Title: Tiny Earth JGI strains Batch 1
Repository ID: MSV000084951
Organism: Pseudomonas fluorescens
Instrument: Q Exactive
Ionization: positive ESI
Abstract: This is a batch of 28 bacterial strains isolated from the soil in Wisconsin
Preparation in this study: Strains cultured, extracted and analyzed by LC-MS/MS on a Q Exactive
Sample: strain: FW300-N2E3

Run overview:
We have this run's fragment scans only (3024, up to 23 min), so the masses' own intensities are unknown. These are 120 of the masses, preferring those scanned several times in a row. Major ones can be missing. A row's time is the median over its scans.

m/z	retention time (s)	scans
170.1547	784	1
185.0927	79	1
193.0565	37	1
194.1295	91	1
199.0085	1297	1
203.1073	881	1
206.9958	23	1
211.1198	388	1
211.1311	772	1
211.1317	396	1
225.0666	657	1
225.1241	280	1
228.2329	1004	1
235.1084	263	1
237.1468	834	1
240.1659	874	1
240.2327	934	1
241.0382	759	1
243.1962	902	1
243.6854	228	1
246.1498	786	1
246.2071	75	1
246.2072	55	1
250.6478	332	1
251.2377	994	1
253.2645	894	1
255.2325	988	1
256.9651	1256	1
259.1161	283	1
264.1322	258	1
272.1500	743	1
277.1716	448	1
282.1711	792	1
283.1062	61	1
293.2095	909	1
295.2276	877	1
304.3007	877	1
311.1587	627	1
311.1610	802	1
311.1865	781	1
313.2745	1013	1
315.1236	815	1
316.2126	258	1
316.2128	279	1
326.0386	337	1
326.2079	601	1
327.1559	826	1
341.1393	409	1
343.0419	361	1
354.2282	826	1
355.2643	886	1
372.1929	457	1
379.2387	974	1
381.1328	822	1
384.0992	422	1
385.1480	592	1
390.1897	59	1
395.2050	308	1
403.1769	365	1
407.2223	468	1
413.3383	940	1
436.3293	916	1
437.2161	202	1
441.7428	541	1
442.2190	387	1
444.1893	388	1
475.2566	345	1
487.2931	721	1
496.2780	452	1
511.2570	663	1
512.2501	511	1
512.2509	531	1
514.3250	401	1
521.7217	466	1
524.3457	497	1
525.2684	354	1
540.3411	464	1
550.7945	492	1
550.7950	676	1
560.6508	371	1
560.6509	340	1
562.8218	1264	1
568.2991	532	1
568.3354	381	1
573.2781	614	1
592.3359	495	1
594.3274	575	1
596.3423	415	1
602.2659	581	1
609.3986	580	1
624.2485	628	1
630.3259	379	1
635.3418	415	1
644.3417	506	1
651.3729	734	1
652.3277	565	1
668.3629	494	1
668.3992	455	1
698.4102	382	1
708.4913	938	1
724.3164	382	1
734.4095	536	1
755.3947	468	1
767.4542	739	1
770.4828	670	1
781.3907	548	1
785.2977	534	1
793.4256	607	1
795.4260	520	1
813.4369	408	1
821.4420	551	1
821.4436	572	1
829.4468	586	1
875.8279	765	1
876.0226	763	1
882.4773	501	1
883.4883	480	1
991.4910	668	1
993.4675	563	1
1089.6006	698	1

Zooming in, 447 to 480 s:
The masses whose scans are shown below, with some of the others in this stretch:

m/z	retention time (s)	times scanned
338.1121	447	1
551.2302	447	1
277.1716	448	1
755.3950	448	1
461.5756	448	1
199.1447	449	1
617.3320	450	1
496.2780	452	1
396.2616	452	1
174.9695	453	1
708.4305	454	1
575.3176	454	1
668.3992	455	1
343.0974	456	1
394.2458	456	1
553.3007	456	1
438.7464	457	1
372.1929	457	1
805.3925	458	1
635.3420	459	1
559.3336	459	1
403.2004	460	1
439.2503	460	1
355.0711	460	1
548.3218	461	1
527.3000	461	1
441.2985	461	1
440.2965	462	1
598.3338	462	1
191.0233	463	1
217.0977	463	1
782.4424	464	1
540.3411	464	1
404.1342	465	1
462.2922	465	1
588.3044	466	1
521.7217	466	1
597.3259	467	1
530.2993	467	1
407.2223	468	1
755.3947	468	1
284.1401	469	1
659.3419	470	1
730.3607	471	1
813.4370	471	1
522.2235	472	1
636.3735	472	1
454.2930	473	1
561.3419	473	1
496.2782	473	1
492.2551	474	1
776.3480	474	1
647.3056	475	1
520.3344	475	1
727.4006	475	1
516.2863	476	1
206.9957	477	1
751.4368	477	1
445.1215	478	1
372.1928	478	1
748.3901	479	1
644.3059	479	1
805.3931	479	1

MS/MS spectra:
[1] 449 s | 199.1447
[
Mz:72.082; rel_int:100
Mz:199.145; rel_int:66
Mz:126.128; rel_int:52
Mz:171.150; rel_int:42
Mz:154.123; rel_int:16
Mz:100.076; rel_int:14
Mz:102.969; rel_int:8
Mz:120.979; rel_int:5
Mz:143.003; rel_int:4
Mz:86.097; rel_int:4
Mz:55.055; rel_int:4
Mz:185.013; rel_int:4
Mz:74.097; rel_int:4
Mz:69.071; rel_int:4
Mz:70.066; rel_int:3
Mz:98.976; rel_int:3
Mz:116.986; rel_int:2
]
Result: [M+H]+ of C10H18N2O2; a weak lead is 3,6-Diisopropylpiperazine-2,5-dione, CC(C)C1NC(=O)C(C(C)C)NC1=O or something close to it. Likely class: Carboxylic acids and derivatives.
Fragment ions: 55.055 C4H7+; 72.082 C4H10N+; 86.097 C5H12N+; 100.076 C5H10NO+; 126.128 C8H16N+; 154.123 C9H16NO+; 171.150 C9H19N2O+; 199.145 C10H19N2O2+ precursor

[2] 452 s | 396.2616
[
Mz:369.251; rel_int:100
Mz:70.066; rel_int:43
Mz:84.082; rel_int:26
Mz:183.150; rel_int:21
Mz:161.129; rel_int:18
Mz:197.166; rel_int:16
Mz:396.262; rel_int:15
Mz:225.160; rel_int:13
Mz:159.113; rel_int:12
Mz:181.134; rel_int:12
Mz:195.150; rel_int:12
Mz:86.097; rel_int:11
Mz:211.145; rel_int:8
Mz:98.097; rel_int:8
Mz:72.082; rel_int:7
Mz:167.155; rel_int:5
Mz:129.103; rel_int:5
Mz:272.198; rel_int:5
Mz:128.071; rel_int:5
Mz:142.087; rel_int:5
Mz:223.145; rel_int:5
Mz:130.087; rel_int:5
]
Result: Neutral losses: HCN to 369.251. Fragments with one fitting formula: 167.155 C10H19N2+, 161.129 C7H17N2O2+, 159.113 C7H15N2O2+, 129.103 C6H13N2O+, 98.097 C6H12N+, 86.097 C5H12N+, 84.082 C5H10N+. Commonly read as 84.082 (lysine or pipecolate immonium), though other structures fit.

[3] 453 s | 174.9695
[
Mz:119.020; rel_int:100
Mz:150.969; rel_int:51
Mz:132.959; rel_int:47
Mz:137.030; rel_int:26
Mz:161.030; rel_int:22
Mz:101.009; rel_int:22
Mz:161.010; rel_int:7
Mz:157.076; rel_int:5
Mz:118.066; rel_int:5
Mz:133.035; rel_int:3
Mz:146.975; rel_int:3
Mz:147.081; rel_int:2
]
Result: Likely iron adduct ion: FeC4H7O4+.

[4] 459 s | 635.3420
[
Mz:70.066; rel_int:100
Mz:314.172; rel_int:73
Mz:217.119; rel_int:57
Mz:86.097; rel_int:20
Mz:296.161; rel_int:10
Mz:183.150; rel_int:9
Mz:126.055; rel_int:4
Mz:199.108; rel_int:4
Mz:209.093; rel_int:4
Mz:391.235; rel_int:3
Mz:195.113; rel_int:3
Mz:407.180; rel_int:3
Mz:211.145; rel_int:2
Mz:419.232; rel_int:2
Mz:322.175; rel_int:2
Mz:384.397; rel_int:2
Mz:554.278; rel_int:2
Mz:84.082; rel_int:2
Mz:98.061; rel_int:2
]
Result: Likely formula C30H46N6O9 ([M+H]+, ion C30H47N6O9+).
Structure candidates for C30H46N6O9 [M+H]+, most likely first: CC(C)CC(NC(=O)C1CCCN1C(=O)C1CCC(=O)N1)C(=O)N1CCCC1C(=O)N1CCCC1C(=O)NC(C(=O)O)C(C)O (in silico): 0.12; something else: 0.88
Fragment ions: 70.066 C4H8N+; 86.097 C5H12N+; 183.150 C10H19N2O+; 217.119 C9H17N2O4+; 296.161 C14H22N3O4+; 314.172 C14H24N3O5+

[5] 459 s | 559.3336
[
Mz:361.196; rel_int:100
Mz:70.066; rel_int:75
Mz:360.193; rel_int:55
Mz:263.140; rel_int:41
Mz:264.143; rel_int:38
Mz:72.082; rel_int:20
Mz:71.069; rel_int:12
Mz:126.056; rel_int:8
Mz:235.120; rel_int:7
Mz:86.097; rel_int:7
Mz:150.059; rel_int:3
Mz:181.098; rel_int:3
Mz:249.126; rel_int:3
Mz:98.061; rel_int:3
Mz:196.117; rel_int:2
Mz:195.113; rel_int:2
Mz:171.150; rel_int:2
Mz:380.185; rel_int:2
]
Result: Likely CC(C)C(N)C(=O)NC(C(=O)N1CCCC1C(=O)N1CCCC1C(=O)NC(Cc1ccccc1)C(=O)O)C(C)C or a close isomer (C29H43N5O6, [M+H]+). What was isolated is the M+1 isotope of that ion.

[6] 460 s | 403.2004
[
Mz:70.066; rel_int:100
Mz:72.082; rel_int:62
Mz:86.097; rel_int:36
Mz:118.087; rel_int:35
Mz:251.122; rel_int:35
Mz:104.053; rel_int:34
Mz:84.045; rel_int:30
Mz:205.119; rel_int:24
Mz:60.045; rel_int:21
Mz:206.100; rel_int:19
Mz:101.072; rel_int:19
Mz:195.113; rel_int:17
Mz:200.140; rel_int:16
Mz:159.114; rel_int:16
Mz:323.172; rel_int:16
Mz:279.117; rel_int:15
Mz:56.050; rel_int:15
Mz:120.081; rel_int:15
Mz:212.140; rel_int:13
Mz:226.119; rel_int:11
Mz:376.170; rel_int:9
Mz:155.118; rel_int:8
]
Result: Fragments with one fitting formula: 159.114 C7H15N2O2+, 155.118 C8H15N2O+, 120.081 C8H10N+, 118.087 C5H12NO2+, 101.072 C4H9N2O+, 86.097 C5H12N+, 84.045 C4H6NO+. Commonly read as 86.097 (leucine or isoleucine immonium), 84.045 (glutamate or glutamine fragment), though other structures fit.

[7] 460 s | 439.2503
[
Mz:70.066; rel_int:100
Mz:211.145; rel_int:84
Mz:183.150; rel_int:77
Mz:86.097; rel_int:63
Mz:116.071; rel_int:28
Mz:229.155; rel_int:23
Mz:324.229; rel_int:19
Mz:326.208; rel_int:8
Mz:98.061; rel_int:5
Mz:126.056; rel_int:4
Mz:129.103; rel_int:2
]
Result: Fragments with one fitting formula: 116.071 C5H10NO2+, 98.061 C5H8NO+, 86.097 C5H12N+. Commonly read as 86.097 (leucine or isoleucine immonium), though other structures fit.

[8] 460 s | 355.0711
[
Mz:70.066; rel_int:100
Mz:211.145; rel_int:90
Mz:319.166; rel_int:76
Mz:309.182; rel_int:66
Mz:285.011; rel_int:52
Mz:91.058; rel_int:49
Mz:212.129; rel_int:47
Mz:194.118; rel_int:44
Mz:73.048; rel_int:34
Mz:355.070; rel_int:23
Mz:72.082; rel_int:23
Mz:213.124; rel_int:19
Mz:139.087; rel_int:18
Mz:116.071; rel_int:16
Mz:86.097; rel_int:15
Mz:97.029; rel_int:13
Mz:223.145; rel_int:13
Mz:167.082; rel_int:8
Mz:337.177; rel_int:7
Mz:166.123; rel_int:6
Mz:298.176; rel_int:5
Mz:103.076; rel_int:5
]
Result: Fragments with one fitting formula: 167.082 C8H11N2O2+, 139.087 C7H11N2O+, 116.071 C5H10NO2+, 103.076 C5H11O2+, 97.029 C5H5O2+, 86.097 C5H12N+, 72.082 C4H10N+. Commonly read as 86.097 (leucine or isoleucine immonium), though other structures fit.

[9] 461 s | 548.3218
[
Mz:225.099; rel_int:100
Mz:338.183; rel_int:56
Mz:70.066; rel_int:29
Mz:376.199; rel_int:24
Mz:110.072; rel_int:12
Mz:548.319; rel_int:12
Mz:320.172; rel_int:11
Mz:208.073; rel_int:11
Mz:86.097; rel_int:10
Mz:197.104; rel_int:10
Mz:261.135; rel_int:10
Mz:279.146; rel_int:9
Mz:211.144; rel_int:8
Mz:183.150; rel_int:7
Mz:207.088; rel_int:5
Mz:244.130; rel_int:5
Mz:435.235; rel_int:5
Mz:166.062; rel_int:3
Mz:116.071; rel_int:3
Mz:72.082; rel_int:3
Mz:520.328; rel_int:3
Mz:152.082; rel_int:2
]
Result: Fragments with one fitting formula: 110.072 C5H8N3+, 86.097 C5H12N+.

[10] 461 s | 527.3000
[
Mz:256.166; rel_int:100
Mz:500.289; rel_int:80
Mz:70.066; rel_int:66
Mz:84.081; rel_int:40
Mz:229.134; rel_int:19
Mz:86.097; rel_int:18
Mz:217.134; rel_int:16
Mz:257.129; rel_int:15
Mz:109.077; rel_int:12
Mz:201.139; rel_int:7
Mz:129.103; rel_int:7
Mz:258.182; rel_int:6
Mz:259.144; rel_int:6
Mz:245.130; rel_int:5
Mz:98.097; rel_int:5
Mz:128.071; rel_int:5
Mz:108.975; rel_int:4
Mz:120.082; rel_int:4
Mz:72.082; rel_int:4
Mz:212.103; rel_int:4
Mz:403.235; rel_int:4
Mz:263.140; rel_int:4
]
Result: Neutral losses: HCN to 500.289. Fragments with one fitting formula: 129.103 C6H13N2O+, 109.077 C6H9N2+, 86.097 C5H12N+, 84.081 C5H10N+. Commonly read as 86.097 (leucine or isoleucine immonium), 84.081 (lysine or pipecolate immonium), though other structures fit.

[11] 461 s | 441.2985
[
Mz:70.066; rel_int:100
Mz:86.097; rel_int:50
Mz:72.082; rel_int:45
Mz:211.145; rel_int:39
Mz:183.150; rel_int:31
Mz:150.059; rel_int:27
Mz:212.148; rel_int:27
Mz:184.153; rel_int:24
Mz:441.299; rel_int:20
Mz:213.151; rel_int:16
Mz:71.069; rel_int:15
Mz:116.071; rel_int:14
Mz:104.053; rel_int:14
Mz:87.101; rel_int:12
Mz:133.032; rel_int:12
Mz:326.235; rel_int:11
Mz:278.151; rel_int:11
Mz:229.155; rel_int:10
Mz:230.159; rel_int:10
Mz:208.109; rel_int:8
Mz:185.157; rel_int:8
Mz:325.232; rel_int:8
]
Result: Fragments with one fitting formula: 116.071 C5H10NO2+, 86.097 C5H12N+. Commonly read as 86.097 (leucine or isoleucine immonium), though other structures fit.

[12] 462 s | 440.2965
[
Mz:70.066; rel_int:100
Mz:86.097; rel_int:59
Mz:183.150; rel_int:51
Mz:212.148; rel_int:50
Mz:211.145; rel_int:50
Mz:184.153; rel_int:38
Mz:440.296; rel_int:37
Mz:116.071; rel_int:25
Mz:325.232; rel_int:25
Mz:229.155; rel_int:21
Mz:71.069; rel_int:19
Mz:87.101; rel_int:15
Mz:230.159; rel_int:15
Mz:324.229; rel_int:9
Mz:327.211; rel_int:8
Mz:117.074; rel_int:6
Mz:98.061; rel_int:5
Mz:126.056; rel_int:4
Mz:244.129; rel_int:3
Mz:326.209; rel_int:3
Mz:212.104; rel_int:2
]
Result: Likely formula C22H38N4O5 ([M+H]+, ion C22H39N4O5+). Likely class: Polypeptides. What was isolated is the M+1 isotope of that ion.

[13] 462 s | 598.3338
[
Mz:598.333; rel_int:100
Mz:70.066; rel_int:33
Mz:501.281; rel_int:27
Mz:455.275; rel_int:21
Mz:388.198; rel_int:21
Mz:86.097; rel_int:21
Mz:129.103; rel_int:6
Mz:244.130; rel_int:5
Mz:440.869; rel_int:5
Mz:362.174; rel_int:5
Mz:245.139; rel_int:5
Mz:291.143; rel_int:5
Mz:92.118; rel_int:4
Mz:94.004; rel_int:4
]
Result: Likely formula C28H45N7O6 ([M+Na]+, ion C28H45N7NaO6+). Likely class: Polypeptides.
Structure candidates for C28H45N7O6 [M+Na]+, most likely first: CC(C)CC(NC(=O)C1CCCN1C(=O)C(CC(C)C)NC(=O)C(N)Cc1cnc[nH]1)C(=O)N1CCCC1C(=O)O: 0.08; CCC(C)C(NC(=O)C1CCCN1C(=O)C(NC(=O)C(N)Cc1cnc[nH]1)C(C)CC)C(=O)N1CCCC1C(=O)O (in silico): 0.04; something else: 0.88
Fragment ions: 70.066 C4H8N+; 86.097 C5H12N+; 94.004 C3N3O+; 129.103 C6H13N2O+; 291.143 C12H20N4NaO3+; 362.174 C21H25NNaO3+; 388.198 C17H27N5NaO4+; 455.275 C22H36N6NaO3+; 501.281 C23H38N6NaO5+; 598.333 C28H45N7NaO6+ precursor

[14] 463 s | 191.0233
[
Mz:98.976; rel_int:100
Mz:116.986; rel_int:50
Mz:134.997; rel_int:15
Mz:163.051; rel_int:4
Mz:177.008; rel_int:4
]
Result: Likely calcium adduct ion: CaC5H11O5+.

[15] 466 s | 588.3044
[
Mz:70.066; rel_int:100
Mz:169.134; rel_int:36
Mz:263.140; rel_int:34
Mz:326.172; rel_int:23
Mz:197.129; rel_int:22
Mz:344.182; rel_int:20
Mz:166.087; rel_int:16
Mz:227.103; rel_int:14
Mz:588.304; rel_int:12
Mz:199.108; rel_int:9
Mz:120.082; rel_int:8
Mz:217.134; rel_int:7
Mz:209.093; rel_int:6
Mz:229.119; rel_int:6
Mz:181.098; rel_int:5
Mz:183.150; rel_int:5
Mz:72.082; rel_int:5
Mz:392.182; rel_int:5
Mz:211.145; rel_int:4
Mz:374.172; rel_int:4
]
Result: [M+H]+ of C29H41N5O8; a weak lead is CC(C)C(NC(=O)C1CCCN1)C(=O)NC(CCC(=O)O)C(=O)N1CCCC1C(=O)NC(Cc1ccccc1)C(=O)O or something close to it.
Structure candidates for C29H41N5O8 [M+H]+, most likely first: CC(C)C(NC(=O)C1CCCN1)C(=O)NC(CCC(=O)O)C(=O)N1CCCC1C(=O)NC(Cc1ccccc1)C(=O)O: 0.22; CC(C)C(N)C(=O)N1CCCC1C(=O)NC(CCC(=O)O)C(=O)N1CCCC1C(=O)NC(Cc1ccccc1)C(=O)O (in silico): 0.06; something else: 0.72
Fragment ions: 70.066 C4H8N+; 72.082 C4H10N+; 120.082 C8H10N+; 166.087 C9H12NO2+; 169.134 C9H17N2O+; 181.098 C9H13N2O2+; 183.150 C10H19N2O+; 197.129 C10H17N2O2+; 199.108 C9H15N2O3+; 209.093 C10H13N2O3+; 211.145 C11H19N2O2+; 217.134 C13H17N2O+; 227.103 C10H15N2O4+; 229.119 C10H17N2O4+; 263.140 C14H19N2O3+; 326.172 C15H24N3O5+; 344.182 C15H26N3O6+; 374.172 C19H24N3O5+; 588.304 C29H42N5O8+ precursor

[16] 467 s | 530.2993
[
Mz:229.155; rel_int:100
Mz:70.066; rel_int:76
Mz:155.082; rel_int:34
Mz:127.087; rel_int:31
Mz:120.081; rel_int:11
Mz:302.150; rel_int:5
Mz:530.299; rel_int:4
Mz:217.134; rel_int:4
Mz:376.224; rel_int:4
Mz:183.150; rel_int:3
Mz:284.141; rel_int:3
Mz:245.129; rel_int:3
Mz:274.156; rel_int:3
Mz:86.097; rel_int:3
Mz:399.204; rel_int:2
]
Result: Likely formula C27H39N5O6 ([M+H]+, ion C27H40N5O6+). Likely class: Polypeptides.
Structure candidates for C27H39N5O6 [M+H]+, most likely first: CCC(C)C(NC(=O)C1CCCN1C(=O)C(Cc1ccccc1)NC(=O)C1CCCN1C(=O)CN)C(=O)O: 0.49; CC(C)CC(NC(=O)C1CCCN1C(=O)C(Cc1ccccc1)NC(=O)C1CCCN1C(=O)CN)C(=O)O: 0.21; something else: 0.30
Fragment ions: 70.066 C4H8N+; 120.081 C8H10N+; 127.087 C6H11N2O+; 155.082 C7H11N2O2+; 217.134 C13H17N2O+; 229.155 C11H21N2O3+; 302.150 C16H20N3O3+; 530.299 C27H40N5O6+ precursor

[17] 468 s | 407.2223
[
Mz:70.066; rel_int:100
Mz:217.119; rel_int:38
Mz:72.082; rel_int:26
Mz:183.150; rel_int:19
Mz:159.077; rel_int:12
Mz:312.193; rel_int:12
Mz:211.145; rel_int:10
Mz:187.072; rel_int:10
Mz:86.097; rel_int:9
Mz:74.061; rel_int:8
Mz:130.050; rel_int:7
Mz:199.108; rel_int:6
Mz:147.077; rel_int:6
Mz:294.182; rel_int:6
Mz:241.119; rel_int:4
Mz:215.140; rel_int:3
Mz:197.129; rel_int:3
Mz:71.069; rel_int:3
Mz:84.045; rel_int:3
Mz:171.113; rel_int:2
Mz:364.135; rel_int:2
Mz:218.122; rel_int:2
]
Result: Fragments with one fitting formula: 159.077 C6H11N2O3+, 147.077 C5H11N2O3+, 130.050 C5H8NO3+, 86.097 C5H12N+, 74.061 C3H8NO+.

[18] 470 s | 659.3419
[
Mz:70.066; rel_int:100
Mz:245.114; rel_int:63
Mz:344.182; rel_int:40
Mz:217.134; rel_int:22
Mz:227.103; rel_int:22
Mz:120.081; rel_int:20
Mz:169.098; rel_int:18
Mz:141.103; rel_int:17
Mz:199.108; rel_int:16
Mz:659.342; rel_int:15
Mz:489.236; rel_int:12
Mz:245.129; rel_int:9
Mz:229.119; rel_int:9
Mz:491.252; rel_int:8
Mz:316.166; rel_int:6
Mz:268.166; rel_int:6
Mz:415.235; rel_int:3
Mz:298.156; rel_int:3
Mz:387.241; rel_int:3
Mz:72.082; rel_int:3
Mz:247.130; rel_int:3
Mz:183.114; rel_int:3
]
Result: Likely formula C32H46N6O9 ([M+H]+, ion C32H47N6O9+). Likely class: Carboxylic acids and derivatives.
Structure candidates for C32H46N6O9 [M+H]+, most likely first: CC(N)C(=O)N1CCCC1C(=O)NC(Cc1ccccc1)C(=O)N1CCCC1C(=O)NC(CCC(=O)O)C(=O)NC(C(=O)O)C(C)C (in silico): 0.24; something else: 0.76
Fragment ions: 70.066 C4H8N+; 120.081 C8H10N+; 141.103 C7H13N2O+; 169.098 C8H13N2O2+; 199.108 C9H15N2O3+; 217.134 C13H17N2O+; 227.103 C10H15N2O4+; 229.119 C10H17N2O4+; 245.114 C10H17N2O5+; 245.129 C14H17N2O2+; 268.166 C13H22N3O3+; 316.166 C17H22N3O3+; 344.182 C15H26N3O6+; 489.236 C24H33N4O7+; 491.252 C24H35N4O7+; 659.342 C32H47N6O9+ precursor

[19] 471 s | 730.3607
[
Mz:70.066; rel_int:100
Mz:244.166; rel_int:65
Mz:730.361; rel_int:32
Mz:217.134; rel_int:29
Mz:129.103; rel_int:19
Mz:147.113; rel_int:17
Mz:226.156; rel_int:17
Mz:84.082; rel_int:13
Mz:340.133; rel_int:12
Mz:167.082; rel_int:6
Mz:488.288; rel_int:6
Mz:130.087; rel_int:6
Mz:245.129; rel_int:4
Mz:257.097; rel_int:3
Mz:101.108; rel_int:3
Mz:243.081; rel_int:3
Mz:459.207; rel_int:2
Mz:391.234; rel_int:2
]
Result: Likely formula C35H51N7O8S ([M+H]+, ion C35H52N7O8S+). Likely class: Carboxylic acids and derivatives.
Fragment ions: 70.066 C4H8N+; 84.082 C5H10N+; 129.103 C6H13N2O+; 130.087 C6H12NO2+; 147.113 C6H15N2O2+; 167.082 C8H11N2O2+; 217.134 C13H17N2O+; 226.156 C11H20N3O2+; 244.166 C11H22N3O3+; 730.361 C35H52N7O8S+ precursor

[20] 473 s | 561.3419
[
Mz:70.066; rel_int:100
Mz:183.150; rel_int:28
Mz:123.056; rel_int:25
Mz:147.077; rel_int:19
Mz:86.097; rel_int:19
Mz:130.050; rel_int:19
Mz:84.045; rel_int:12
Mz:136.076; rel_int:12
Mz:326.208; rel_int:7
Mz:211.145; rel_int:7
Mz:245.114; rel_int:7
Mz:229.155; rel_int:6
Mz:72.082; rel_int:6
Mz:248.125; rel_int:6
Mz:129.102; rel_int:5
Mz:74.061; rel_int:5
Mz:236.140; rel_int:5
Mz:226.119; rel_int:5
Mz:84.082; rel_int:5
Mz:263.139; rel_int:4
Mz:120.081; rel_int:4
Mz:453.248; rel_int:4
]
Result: Likely formula C28H44N6O6 ([M+H]+, ion C28H45N6O6+).
Fragment ions: 70.066 C4H8N+; 72.082 C4H10N+; 74.061 C3H8NO+; 84.045 C4H6NO+; 84.082 C5H10N+; 86.097 C5H12N+; 120.081 C8H10N+; 123.056 C6H7N2O+; 129.102 C6H13N2O+; 130.050 C5H8NO3+; 136.076 C8H10NO+; 147.077 C5H11N2O3+; 183.150 C10H19N2O+; 211.145 C11H19N2O2+; 226.119 C10H16N3O3+; 229.155 C11H21N2O3+; 236.140 C12H18N3O2+; 245.114 C10H17N2O5+; 248.125 C9H18N3O5+; 326.208 C16H28N3O4+

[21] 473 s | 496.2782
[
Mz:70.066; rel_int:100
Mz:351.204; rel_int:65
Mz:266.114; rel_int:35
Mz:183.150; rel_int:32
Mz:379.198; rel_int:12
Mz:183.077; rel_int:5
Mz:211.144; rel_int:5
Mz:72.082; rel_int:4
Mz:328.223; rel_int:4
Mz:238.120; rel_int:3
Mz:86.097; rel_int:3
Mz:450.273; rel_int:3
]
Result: Likely formula C23H37N5O7 ([M+H]+, ion C23H38N5O7+). Likely class: Polypeptides.
Structure candidates for C23H37N5O7 [M+H]+, most likely first: CCC(C)C(NC(=O)C1CCCN1C(=O)CNC(=O)C1CCC(=O)N1)C(=O)NC(C(=O)O)C(C)C (in silico): 0.08; CC(C)CC(NC(=O)C1CCCN1C(=O)CNC(=O)C1CCC(=O)N1)C(=O)NC(C(=O)O)C(C)C (in silico): 0.06; something else: 0.86
Fragment ions: 70.066 C4H8N+; 183.077 C8H11N2O3+; 183.150 C10H19N2O+; 211.144 C11H19N2O2+; 266.114 C12H16N3O4+; 351.204 C17H27N4O4+; 379.198 C18H27N4O5+

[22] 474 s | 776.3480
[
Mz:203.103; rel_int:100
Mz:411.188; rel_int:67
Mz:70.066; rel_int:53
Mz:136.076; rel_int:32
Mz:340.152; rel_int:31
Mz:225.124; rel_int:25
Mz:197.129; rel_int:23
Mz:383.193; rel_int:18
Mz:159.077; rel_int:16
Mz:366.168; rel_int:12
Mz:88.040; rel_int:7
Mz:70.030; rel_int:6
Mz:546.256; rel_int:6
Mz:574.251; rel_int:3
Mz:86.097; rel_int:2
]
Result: Likely formula C35H49N7O13 ([M+H]+, ion C35H50N7O13+). Likely class: Polypeptides.
Structure candidates for C35H49N7O13 [M+H]+, most likely first: CC(C)CC(NC(=O)C1CCC(=O)N1)C(=O)NC(CC(=O)O)C(=O)NC(C)C(=O)NC(Cc1ccc(O)cc1)C(=O)N1CCCC1C(=O)NC(CO)C(=O)O (in silico): 0.10; something else: 0.90
Fragment ions: 70.030 C3H4NO+; 70.066 C4H8N+; 88.040 C3H6NO2+; 136.076 C8H10NO+; 159.077 C6H11N2O3+; 197.129 C10H17N2O2+; 203.103 C8H15N2O4+; 225.124 C11H17N2O3+; 340.152 C15H22N3O6+

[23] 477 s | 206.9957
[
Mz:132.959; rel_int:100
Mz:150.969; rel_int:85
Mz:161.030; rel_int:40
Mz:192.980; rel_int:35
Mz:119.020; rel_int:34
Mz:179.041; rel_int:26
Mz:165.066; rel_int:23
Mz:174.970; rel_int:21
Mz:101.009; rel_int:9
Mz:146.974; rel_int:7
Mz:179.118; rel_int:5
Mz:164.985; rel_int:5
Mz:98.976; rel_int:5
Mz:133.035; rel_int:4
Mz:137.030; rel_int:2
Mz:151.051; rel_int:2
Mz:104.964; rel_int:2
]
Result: Likely inorganic or metal-containing ion. A better scan would help confirm this.

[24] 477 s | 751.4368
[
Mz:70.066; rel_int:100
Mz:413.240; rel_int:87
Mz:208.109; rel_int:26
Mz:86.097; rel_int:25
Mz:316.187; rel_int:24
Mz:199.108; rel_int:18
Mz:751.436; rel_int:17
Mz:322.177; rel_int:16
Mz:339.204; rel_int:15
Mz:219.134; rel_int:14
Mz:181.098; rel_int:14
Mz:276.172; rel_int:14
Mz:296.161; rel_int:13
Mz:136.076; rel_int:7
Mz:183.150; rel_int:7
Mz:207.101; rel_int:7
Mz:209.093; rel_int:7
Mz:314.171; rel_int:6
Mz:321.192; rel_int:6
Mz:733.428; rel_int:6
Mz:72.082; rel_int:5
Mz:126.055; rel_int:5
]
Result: Likely formula C35H58N8O10 ([M+H]+, ion C35H59N8O10+). Likely class: Polypeptides.
Fragment ions: 70.066 C4H8N+; 72.082 C4H10N+; 86.097 C5H12N+; 126.055 C6H8NO2+; 136.076 C8H10NO+; 181.098 C9H13N2O2+; 183.150 C10H19N2O+; 199.108 C9H15N2O3+; 208.109 C10H14N3O2+; 209.093 C10H13N2O3+; 219.134 C9H19N2O4+; 276.172 C15H22N3O2+; 316.187 C12H24N6O4+•; 322.177 C16H24N3O4+; 339.204 C16H27N4O4+; 733.428 C35H57N8O9+; 751.436 C35H59N8O10+ precursor

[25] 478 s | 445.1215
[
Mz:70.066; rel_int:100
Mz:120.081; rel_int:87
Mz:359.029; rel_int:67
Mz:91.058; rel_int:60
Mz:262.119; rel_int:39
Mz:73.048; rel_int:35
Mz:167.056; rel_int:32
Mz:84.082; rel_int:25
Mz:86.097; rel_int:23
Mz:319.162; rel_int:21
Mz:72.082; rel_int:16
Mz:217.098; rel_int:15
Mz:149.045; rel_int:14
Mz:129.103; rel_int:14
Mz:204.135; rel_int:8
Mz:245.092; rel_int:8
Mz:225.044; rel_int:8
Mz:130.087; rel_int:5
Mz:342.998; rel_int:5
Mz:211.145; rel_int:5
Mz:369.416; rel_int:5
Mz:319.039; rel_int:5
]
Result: [M+K]+ of C20H26N2O5S; a weak lead is alacepril, CC(=O)SCC(C)C(=O)N1CCCC1C(=O)NC(Cc1ccccc1)C(=O)O or something close to it. Likely class: Carboxylic acids and derivatives.
Fragment ions: 70.066 C4H8N+; 72.082 C4H10N+; 84.082 C5H10N+; 86.097 C5H12N+; 91.058 C4H11S+; 120.081 C8H10N+; 129.103 C6H13N2O+; 130.087 C6H12NO2+; 149.045 C5H9O5+; 211.145 C11H19N2O2+; 217.098 C12H13N2O2+; 225.044 C11H10KN2O+; 245.092 C13H13N2O3+; 319.162 C18H25NO2S+•

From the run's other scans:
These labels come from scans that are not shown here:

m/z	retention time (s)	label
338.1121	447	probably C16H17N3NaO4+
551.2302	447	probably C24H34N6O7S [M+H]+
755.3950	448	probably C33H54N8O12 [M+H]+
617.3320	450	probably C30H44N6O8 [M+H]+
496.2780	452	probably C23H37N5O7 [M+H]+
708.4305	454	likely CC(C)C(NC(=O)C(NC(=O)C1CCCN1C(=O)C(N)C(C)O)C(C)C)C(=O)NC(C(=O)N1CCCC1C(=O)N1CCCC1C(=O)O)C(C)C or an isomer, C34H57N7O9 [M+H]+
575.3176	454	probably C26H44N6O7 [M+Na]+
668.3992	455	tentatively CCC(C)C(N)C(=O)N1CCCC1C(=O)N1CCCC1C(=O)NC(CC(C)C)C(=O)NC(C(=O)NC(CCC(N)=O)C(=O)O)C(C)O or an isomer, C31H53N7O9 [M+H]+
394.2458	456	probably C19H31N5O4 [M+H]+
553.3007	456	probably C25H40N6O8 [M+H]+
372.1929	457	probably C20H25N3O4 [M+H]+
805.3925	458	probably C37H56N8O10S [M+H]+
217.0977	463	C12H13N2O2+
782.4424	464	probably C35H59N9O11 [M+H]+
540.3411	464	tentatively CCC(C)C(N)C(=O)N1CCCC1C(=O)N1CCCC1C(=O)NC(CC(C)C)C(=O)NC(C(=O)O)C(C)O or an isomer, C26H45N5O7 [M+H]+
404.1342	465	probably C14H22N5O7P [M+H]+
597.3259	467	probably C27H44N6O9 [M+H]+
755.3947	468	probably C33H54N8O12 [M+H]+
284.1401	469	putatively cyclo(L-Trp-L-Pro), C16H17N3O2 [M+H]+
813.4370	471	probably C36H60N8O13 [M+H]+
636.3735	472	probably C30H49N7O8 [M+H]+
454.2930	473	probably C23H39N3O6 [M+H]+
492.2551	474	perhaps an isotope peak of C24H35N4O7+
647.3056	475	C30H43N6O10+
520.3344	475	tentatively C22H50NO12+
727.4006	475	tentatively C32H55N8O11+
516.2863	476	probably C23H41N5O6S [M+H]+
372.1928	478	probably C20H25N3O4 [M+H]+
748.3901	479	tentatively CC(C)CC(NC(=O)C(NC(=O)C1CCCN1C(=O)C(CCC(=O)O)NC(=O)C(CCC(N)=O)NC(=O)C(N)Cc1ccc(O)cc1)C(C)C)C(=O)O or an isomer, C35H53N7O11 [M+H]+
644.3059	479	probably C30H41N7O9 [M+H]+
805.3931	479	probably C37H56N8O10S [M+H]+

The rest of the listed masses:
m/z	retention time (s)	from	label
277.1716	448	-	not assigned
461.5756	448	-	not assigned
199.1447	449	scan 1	tentatively 3,6-Diisopropylpiperazine-2,5-dione or an isomer, C10H18N2O2 [M+H]+
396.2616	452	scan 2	not assigned
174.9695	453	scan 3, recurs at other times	probably an iron adduct ion (perhaps background, or a peak's tail)
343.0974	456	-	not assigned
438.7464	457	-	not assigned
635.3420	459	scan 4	probably C30H46N6O9 [M+H]+
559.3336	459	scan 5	perhaps an isotope peak of C29H44N5O6+
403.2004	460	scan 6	not assigned
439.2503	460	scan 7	not assigned
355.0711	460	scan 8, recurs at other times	not assigned (perhaps background, or a peak's tail)
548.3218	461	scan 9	not assigned
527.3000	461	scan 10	not assigned
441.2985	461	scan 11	not assigned
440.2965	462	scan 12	perhaps an isotope peak of C22H39N4O5+
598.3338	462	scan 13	probably C28H45N7O6 [M+Na]+
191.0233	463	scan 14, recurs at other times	probably a calcium adduct ion (perhaps background, or a peak's tail)
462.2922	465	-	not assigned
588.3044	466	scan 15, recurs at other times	tentatively CC(C)C(NC(=O)C1CCCN1)C(=O)NC(CCC(=O)O)C(=O)N1CCCC1C(=O)NC(Cc1ccccc1)C(=O)O or an isomer, C29H41N5O8 [M+H]+ (perhaps background, or a peak's tail)
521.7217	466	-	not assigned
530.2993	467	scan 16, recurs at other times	probably C27H39N5O6 [M+H]+ (perhaps background, or a peak's tail)
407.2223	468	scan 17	not assigned
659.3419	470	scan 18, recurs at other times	probably C32H46N6O9 [M+H]+ (perhaps background, or a peak's tail)
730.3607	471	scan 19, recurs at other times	probably C35H51N7O8S [M+H]+ (perhaps background, or a peak's tail)
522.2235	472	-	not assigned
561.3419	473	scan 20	probably C28H44N6O6 [M+H]+
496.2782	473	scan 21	probably C23H37N5O7 [M+H]+
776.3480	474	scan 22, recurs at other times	probably C35H49N7O13 [M+H]+ (perhaps background, or a peak's tail)
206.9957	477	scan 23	probably an inorganic or metal-containing ion
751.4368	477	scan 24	probably C35H58N8O10 [M+H]+
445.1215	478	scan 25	tentatively alacepril or an isomer, C20H26N2O5S [M+K]+